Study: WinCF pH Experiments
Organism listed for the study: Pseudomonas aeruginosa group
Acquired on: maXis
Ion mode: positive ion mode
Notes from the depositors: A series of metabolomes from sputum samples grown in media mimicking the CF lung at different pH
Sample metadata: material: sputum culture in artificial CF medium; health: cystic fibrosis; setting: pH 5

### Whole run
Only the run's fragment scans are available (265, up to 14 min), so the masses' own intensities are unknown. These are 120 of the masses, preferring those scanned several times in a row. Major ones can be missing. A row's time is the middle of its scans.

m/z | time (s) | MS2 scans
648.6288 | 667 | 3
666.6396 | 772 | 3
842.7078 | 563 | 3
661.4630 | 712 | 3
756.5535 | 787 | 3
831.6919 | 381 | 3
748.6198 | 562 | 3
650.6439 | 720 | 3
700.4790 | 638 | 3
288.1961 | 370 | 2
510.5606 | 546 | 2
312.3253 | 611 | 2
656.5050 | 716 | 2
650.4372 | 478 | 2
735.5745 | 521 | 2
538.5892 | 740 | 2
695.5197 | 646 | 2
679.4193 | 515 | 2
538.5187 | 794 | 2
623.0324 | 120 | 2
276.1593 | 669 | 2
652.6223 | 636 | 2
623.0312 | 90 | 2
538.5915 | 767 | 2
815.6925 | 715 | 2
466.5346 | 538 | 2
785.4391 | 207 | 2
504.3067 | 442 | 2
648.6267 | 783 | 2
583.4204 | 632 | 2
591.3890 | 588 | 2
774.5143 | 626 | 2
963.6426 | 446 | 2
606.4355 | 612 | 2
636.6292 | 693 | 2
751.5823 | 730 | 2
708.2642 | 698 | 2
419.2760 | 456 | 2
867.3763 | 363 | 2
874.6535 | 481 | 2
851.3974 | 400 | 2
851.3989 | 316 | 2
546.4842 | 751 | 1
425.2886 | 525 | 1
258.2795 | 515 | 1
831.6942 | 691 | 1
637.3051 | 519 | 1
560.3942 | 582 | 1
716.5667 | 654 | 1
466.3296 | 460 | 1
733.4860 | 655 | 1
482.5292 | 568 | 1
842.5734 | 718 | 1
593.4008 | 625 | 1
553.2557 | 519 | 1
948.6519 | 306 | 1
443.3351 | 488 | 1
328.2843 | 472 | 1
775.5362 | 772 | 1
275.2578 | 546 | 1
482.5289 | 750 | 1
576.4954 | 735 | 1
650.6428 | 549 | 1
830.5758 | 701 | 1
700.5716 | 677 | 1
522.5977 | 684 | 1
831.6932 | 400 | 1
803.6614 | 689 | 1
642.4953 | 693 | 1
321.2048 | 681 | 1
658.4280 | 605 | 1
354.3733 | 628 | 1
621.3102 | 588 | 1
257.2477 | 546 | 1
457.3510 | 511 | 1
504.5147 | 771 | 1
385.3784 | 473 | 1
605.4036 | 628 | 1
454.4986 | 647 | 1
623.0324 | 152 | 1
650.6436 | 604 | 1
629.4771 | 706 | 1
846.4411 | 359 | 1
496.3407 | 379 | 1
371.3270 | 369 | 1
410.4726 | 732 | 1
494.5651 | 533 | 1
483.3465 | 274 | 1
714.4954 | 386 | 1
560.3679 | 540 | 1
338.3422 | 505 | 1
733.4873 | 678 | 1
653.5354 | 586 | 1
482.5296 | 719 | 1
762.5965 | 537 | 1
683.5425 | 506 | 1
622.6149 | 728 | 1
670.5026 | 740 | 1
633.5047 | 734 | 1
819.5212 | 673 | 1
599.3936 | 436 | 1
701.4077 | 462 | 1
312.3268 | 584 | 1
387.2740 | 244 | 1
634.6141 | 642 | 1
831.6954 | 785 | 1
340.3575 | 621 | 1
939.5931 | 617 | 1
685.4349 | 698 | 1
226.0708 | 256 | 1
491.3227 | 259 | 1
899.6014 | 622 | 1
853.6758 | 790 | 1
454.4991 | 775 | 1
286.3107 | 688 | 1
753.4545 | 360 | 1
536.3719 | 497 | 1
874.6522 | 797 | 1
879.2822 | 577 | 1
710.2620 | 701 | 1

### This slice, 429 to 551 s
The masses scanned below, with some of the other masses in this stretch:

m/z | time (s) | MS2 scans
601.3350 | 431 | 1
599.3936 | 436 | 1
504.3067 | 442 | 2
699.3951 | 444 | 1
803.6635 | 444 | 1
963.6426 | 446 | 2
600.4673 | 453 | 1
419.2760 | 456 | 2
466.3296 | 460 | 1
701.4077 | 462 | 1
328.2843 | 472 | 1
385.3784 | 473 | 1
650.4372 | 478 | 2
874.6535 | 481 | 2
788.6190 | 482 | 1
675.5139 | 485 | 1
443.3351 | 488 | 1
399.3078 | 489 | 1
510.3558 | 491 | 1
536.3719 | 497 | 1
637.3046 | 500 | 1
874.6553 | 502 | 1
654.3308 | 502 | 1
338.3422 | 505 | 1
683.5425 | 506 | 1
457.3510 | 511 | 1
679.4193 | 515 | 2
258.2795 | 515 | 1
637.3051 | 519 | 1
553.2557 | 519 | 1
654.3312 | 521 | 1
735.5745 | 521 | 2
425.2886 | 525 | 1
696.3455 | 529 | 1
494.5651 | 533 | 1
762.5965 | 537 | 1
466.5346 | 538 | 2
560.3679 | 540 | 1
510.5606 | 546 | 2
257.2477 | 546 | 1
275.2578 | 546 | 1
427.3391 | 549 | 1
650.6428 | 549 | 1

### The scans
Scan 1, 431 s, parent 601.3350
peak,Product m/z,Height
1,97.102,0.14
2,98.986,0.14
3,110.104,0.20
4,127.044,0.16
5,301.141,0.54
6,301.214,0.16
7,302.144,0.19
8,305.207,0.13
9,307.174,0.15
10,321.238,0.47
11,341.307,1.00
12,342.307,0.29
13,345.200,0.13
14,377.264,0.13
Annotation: Composition C27H54O12P+; not identified further. A better scan would help confirm this.

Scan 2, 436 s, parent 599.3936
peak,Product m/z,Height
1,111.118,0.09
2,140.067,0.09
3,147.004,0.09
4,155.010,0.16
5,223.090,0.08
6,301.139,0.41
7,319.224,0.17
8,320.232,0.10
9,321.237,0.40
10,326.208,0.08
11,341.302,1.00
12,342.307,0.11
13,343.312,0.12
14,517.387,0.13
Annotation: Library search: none. No confident formula. By mass alone: 111.118 C8H15+.

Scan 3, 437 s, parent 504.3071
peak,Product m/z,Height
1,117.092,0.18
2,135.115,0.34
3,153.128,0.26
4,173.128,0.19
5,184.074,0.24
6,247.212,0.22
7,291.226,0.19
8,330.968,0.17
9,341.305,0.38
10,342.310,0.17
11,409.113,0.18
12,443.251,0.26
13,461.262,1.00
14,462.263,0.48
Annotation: Probably LPE 18:0, C23H48NO7P, as [M+Na]+.

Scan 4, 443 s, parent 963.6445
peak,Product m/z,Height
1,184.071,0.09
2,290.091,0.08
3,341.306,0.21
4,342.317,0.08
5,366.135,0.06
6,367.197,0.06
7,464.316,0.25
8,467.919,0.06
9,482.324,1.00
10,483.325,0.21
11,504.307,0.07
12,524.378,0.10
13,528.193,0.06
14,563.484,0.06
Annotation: Appears at about the same time as scan 3, and together they fit one molecule, C23H48NO7P, as [M+Na]+ there and [2M+H]+ here. So this ion is probably C46H97N2O14P2+.
Peak assignments: 290.091 C8H22NO6P2+; 342.317 C24H40N+; 464.316 C30H42NO3+; 504.307 C25H47NO7P+

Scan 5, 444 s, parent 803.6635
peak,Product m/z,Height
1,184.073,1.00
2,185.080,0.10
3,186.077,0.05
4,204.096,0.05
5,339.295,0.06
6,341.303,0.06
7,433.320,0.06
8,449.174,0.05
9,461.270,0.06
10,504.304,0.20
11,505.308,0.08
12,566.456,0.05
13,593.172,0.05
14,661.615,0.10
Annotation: Tentative composition C45H92N2O7P+. Class: Glycerophospholipids.
Peak assignments: 184.073 C5H15NO4P+; 341.303 C21H41O3+; 566.456 C30H65NO6P+

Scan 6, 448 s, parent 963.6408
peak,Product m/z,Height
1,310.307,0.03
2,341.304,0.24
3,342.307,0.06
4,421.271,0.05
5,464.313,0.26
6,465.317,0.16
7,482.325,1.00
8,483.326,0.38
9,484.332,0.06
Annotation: Comes out with scan 3, and together they fit one molecule, C23H48NO7P, as [M+Na]+ there and [2M+H]+ here. That would make the ion C46H97N2O14P2+.
Peak assignments: 341.304 C21H41O3+

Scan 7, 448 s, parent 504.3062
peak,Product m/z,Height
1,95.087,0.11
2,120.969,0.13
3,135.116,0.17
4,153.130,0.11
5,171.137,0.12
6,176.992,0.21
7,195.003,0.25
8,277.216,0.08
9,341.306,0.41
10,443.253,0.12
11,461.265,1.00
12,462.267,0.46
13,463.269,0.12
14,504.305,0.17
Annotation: Composition C23H48NNaO7P+; not identified further.
Peak assignments: 120.969 C2H2O4P+; 135.116 C10H15+; 171.137 C10H19O2+; 176.992 C3H7NaO5P+; 195.003 C3H9NaO6P+; 277.216 C18H29O2+; 341.306 C21H41O3+; 443.253 C21H41NaO6P+ loss of C2H7NO; 461.265 C21H43NaO7P+ loss of C2H5N; 504.305 C23H48NNaO7P+ (precursor)

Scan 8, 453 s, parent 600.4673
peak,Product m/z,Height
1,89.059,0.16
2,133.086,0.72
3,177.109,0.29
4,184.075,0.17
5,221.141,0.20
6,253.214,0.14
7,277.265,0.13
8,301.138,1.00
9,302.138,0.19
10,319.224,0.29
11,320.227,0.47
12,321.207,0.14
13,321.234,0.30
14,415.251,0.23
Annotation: Composition C30H66NO10+; not identified further.

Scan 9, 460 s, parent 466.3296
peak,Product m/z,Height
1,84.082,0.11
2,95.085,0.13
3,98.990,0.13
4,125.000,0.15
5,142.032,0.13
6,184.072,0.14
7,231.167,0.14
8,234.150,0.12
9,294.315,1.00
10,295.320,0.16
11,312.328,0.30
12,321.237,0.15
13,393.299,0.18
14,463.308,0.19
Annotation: Tentative composition C23H49NO6P+.

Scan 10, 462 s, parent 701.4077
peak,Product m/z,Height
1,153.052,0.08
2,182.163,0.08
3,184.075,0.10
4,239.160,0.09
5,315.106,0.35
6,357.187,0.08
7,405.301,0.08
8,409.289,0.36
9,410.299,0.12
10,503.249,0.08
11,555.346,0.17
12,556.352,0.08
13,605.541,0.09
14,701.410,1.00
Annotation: Tentative composition C34H62NaO13+. Class: Fatty Acyls.
Peak assignments: 153.052 C6H10NaO3+; 239.160 C12H24NaO3+; 357.187 C16H30NaO7+; 405.301 C25H41O4+; 409.289 C22H42NaO5+; 701.410 C34H62NaO13+ (precursor)
Ranked candidates for C34H62O13 [M+Na]+: CCCCCCCCC(CC(=O)O)OC(=O)CC(CCCCCCCC)OC1OC(C)C(O)C(O)C1OC1OC(C)C(O)C(O)C1O, p=12%; CCCCCCCCCC(CC(=O)O)OC(=O)CC(CCCCCCC)OC1OC(C)C(O)C(O)C1OC1OC(C)C(O)C(O)C1O, p=6%; CCCCCCCC(C)(CC(=O)O)OC(=O)CC(C)(CCCCCCC)OC1OC(C)C(O)C(O)C1OC1OC(C)C(O)C(O)C1O, p=5%; CCCCCCCCCC(CC(=O)OC(CCCCCCC)CC(=O)O)OC1OC(C)C(O)C(O)C1OC1OC(C)C(O)C(O)C1O, p=5%; other, p=72%

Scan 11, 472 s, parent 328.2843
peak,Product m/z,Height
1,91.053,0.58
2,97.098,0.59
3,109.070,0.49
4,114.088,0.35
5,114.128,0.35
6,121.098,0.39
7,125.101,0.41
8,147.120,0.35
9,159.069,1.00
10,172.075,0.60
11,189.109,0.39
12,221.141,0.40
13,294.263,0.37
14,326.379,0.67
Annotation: Tentative composition C19H38NO3+. Some main peaks are unassigned, so the spectrum may be mixed.

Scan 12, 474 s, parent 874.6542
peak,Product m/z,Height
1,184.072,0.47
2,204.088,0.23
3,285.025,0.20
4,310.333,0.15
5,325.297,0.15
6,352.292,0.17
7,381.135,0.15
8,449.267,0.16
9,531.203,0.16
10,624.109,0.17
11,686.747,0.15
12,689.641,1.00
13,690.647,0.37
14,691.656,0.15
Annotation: [M+H]+ of PS 42:1, C48H92NO10P (rule-based lipid annotation).
Peak assignments: 689.641 C45H85O4+; 691.656 C45H87O4+

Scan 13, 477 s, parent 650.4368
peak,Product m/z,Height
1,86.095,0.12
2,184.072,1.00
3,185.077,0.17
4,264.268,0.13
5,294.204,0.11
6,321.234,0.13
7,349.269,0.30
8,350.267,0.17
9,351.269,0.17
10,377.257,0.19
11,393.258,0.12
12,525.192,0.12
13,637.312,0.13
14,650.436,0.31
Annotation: Tentatively the lipid PC 25:1;O (C33H64NO9P, [M+H]+).
Peak assignments: 184.072 C5H15NO4P+; 264.268 C18H34N+; 350.267 C21H36NO3+; 351.269 C25H35O+; 650.436 C33H65NO9P+ (precursor)

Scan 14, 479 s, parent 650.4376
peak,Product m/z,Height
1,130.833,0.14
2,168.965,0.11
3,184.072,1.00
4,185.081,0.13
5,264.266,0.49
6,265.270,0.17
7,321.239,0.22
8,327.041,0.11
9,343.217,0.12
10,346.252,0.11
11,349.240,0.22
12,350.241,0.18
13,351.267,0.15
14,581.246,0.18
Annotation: Probably PC 25:1;O, C33H64NO9P, as [M+H]+.
Peak assignments: 184.072 C5H15NO4P+; 185.081 C9H13O4+; 349.240 C24H31NO+•

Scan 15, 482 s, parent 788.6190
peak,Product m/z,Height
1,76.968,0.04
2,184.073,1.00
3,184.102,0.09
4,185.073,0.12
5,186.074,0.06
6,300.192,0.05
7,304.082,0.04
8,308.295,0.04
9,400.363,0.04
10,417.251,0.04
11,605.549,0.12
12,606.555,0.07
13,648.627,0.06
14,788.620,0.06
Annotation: Level 3: PC 36:1 | C44H86NO8P | [M+H]+. Only the total of carbons and double bonds is known.
Peak assignments: 184.073 C5H15NO4P+; 300.192 C12H31NO5P+; 308.295 C20H38NO+; 605.549 C39H73O4+; 606.555 C35H77NO4P+; 648.627 C42H82NO3+; 788.620 C44H87NO8P+ (precursor)

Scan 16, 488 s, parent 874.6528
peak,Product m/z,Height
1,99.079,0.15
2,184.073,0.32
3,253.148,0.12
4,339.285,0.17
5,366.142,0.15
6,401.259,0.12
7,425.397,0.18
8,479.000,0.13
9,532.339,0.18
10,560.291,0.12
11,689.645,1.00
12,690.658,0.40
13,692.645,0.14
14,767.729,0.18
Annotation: phosphatidylserine; PS 42:1; C48H92NO10P; [M+H]+. Sum composition; the individual chains are not resolved.
Peak assignments: 425.397 C27H53O3+; 532.339 C27H51NO7P+; 689.645 C45H85O4+

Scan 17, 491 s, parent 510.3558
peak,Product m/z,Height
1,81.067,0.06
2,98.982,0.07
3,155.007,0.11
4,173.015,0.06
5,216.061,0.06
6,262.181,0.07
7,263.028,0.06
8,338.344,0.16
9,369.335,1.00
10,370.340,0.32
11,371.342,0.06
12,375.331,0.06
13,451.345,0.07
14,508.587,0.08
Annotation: Lipid: LPE 20:0 (C25H52NO7P, [M+H]+).
Peak assignments: 262.181 C16H24NO2+; 338.344 C22H44NO+; 369.335 C23H45O3+

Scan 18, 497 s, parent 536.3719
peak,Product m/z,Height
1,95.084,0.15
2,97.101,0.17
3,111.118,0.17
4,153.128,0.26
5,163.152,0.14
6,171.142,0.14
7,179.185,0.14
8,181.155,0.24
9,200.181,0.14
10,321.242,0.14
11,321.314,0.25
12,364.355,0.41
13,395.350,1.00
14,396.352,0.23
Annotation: Level 3: LPE 22:1 | C27H54NO7P | [M+H]+.
Peak assignments: 97.101 C7H13+; 153.128 C10H17O+; 321.314 C22H41O+; 364.355 C24H46NO+; 395.350 C25H47O3+

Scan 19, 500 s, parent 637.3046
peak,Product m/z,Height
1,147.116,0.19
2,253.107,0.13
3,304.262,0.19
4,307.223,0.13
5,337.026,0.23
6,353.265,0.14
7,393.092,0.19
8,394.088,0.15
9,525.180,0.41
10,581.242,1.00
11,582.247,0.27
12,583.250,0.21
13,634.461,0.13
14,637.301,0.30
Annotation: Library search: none. No confident formula. Precursor loses C4H8 to 581.242. By mass alone: 147.116 C11H15+.

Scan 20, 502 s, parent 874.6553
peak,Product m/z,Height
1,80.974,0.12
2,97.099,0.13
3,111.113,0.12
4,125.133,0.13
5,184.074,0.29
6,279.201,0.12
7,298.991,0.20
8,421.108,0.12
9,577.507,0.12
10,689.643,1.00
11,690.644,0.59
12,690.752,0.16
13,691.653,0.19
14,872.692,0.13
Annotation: phosphatidylserine; PS 42:1; C48H92NO10P; [M+H]+.
Peak assignments: 80.974 H2O3P+; 125.133 C9H17+; 689.643 C45H85O4+

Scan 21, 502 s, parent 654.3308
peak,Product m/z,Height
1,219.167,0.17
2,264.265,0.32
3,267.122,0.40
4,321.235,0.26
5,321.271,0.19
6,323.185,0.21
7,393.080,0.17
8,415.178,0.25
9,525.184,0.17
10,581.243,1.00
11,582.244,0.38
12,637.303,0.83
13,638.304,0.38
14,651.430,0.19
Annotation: Tentative composition C33H54NO8P2+. The call may need more than this one scan.
Peak assignments: 267.122 C14H19O5+; 323.185 C18H27O5+; 415.178 C20H33O5P2+; 581.243 C29H43O8P2+ loss of C4H11N; 637.303 C33H51O8P2+ loss of NH3
Ranked candidates for C33H50O8P2 [M+NH4]+: CC(C)(C)c1ccc(OP2(=O)OCC3(CO2)COP(=O)(Oc2ccc(C(C)(C)C)cc2C(C)(C)C)OC3)c(C(C)(C)C)c1, p=25%; other, p=75%

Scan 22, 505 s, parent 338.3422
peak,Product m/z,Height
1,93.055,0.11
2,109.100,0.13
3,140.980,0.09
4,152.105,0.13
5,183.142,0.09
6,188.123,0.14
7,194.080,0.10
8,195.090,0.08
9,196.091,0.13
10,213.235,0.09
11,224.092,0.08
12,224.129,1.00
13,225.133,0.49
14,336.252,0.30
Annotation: Tentative composition C22H44NO+. The call may need more than this one scan. Some main peaks are unassigned, so the spectrum may be mixed.

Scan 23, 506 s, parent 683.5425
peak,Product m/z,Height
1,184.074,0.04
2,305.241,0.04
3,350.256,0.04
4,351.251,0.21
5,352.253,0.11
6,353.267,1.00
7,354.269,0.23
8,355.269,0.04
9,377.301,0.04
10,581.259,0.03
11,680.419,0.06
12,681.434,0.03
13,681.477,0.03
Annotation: Composition C38H76NaO8+; not identified further. A better scan would help confirm this.

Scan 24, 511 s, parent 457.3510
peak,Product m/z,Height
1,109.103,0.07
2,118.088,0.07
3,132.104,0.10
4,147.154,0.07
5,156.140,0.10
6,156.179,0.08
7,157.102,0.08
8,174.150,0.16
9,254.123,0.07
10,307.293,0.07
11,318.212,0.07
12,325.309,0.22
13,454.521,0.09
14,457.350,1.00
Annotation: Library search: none. No confident formula. Precursor loses C5H8O4 to 325.309. By mass alone: 157.102 C12H13+.

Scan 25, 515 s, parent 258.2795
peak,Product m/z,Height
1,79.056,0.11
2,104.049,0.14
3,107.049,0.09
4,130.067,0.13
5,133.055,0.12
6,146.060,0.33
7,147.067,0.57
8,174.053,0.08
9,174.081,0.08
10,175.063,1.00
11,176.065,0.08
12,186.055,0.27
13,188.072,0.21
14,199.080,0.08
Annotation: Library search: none. No confident formula.

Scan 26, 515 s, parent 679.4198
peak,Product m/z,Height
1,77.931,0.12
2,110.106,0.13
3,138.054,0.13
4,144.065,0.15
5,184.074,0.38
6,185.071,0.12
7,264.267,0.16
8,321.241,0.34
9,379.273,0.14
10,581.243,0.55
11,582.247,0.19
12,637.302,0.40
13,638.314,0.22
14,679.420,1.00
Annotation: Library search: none. No confident formula. By mass alone: 144.065 C6H10NO3+.

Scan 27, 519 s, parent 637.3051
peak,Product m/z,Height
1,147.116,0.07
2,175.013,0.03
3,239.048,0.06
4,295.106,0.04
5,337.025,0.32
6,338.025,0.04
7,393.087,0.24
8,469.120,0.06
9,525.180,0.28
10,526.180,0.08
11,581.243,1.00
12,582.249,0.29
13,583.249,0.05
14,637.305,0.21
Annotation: Tentative composition C33H51O8P2+.
Peak assignments: 147.116 C11H15+; 393.087 C15H23O8P2+; 469.120 C21H27O8P2+; 525.180 C25H35O8P2+; 581.243 C29H43O8P2+ loss of C4H8; 637.305 C33H51O8P2+ (precursor)
Ranked candidates for C33H50O8P2 [M+H]+: CC(C)(C)c1ccc(OP2(=O)OCC3(CO2)COP(=O)(Oc2ccc(C(C)(C)C)cc2C(C)(C)C)OC3)c(C(C)(C)C)c1, p=47%; other, p=53%

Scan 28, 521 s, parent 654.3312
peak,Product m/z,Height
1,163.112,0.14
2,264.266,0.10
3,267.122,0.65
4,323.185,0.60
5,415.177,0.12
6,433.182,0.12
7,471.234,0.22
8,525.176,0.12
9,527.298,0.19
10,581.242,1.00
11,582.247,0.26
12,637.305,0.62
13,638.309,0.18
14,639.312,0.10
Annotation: Tentative composition C33H54NO8P2+. The call may need more than this one scan.
Peak assignments: 163.112 C11H15O+; 267.122 C14H19O5+; 323.185 C18H27O5+; 525.176 C25H35O8P2+; 581.242 C29H43O8P2+ loss of C4H11N; 637.305 C33H51O8P2+ loss of NH3

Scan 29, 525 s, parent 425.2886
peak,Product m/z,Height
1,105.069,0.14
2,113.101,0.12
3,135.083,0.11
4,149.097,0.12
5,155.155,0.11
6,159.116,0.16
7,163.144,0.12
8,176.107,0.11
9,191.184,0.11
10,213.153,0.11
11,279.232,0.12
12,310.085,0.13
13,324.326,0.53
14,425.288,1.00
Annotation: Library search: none. No confident formula. Precursor loses C6H10O4 to 279.232. By mass alone: 163.144 C7H19N2O2+, 159.116 C12H15+, 155.155 C9H19N2+, 149.097 C10H13O+, 105.069 C8H9+.

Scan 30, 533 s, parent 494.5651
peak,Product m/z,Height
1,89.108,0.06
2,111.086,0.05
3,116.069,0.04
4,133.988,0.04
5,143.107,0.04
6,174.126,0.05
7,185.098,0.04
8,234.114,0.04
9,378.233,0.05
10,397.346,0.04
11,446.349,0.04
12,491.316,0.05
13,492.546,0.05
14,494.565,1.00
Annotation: Tentative composition C34H72N+. A better scan would help confirm this.

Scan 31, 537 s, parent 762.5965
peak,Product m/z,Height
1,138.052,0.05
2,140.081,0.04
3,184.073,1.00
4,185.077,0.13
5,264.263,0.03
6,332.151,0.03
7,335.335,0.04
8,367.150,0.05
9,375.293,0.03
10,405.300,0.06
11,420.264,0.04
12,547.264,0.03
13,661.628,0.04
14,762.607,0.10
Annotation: Fragments are those of a phosphatidylcholine. Mass fits PC 34:0, C42H84NO8P, as [M+H]+.
Peak assignments: 184.073 C5H15NO4P+; 405.300 C25H41O4+; 762.607 C42H85NO8P+ (precursor)

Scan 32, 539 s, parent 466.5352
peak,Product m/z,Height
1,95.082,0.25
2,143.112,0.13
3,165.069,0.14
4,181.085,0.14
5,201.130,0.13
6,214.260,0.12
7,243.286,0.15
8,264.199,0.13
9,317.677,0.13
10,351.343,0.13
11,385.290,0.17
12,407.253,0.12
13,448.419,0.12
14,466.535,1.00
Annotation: Tentative composition C32H68N+. A better scan would help confirm this. Some main peaks are unassigned, so the spectrum may be mixed.

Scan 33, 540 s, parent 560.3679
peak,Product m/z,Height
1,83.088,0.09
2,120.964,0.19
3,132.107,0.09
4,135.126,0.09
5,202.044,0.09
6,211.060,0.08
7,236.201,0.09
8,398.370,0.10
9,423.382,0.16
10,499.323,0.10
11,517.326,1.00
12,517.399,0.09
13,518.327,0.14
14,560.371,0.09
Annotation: Tentatively the lipid LPE 22:0 (C27H56NO7P, [M+Na]+).
Peak assignments: 236.201 C15H26NO+; 423.382 C25H52NaO3+; 517.326 C25H51NaO7P+ loss of C2H5N; 560.371 C27H56NNaO7P+ (precursor)

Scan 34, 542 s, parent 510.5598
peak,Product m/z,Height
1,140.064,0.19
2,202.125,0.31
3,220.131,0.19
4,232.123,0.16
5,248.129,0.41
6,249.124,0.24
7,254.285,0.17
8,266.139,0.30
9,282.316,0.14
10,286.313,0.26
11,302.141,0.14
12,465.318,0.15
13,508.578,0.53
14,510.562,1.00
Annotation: Tentative composition C34H72NO+. A better scan would help confirm this. Some main peaks are unassigned, so the spectrum may be mixed.

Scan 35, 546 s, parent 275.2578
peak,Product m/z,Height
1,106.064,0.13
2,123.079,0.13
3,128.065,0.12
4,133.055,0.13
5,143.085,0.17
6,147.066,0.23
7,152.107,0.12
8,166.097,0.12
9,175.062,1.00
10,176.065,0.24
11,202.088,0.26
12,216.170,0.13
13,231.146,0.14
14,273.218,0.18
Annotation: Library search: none. No confident formula.

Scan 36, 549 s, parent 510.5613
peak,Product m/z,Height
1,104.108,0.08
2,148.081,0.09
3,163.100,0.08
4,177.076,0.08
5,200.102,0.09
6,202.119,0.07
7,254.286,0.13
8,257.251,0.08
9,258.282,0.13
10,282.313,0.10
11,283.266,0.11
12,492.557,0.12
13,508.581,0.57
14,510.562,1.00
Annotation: Tentative composition C34H72NO+. A better scan would help confirm this.

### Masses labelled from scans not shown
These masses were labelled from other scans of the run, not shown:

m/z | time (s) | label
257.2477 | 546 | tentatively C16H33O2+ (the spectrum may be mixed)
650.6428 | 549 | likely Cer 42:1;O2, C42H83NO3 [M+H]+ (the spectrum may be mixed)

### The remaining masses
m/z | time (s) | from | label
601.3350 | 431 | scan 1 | probably C27H54O12P+
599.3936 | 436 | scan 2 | unknown
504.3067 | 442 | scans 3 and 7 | likely LPE 18:0, C23H48NO7P [M+Na]+
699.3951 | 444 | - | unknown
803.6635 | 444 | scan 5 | tentatively C45H92N2O7P+
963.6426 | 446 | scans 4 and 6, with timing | probably [2M+H]+ of the molecule that gives 504.3067 (likely LPE 18:0)
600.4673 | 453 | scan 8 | probably C30H66NO10+
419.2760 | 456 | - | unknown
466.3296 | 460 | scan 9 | tentatively C23H49NO6P+
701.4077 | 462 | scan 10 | tentatively C34H62NaO13+
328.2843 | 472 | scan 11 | tentatively C19H38NO3+ (the spectrum may be mixed)
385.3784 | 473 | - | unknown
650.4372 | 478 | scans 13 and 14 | likely PC 25:1;O, C33H64NO9P [M+H]+
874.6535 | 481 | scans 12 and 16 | PS 42:1, C48H92NO10P [M+H]+
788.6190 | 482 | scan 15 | PC 36:1, C44H86NO8P [M+H]+
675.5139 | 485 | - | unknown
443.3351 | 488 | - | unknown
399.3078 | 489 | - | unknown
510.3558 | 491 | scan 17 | LPE 20:0, C25H52NO7P [M+H]+
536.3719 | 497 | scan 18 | LPE 22:1, C27H54NO7P [M+H]+
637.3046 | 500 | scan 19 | unknown
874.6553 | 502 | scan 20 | PS 42:1, C48H92NO10P [M+H]+
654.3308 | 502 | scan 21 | tentatively C33H54NO8P2+
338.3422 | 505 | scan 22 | tentatively C22H44NO+ (the spectrum may be mixed)
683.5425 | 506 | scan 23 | probably C38H76NaO8+
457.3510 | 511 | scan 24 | unknown
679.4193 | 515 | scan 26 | unknown
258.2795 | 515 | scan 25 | unknown
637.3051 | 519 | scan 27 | tentatively C33H51O8P2+
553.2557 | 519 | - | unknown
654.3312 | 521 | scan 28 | tentatively C33H54NO8P2+
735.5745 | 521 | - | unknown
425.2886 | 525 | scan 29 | unknown
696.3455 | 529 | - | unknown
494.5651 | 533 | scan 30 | tentatively C34H72N+
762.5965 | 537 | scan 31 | PC 34:0, C42H84NO8P [M+H]+
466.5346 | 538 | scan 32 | tentatively C32H68N+ (the spectrum may be mixed)
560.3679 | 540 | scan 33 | tentatively LPE 22:0, C27H56NO7P [M+Na]+
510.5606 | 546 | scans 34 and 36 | tentatively C34H72NO+ (the spectrum may be mixed)
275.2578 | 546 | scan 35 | unknown
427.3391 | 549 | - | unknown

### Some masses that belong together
- At 442 s, 2 masses probably come from one molecule, likely LPE 18:0 (C23H48NO7P): 504.3067 [M+Na]+ and 963.6426 [2M+H]+.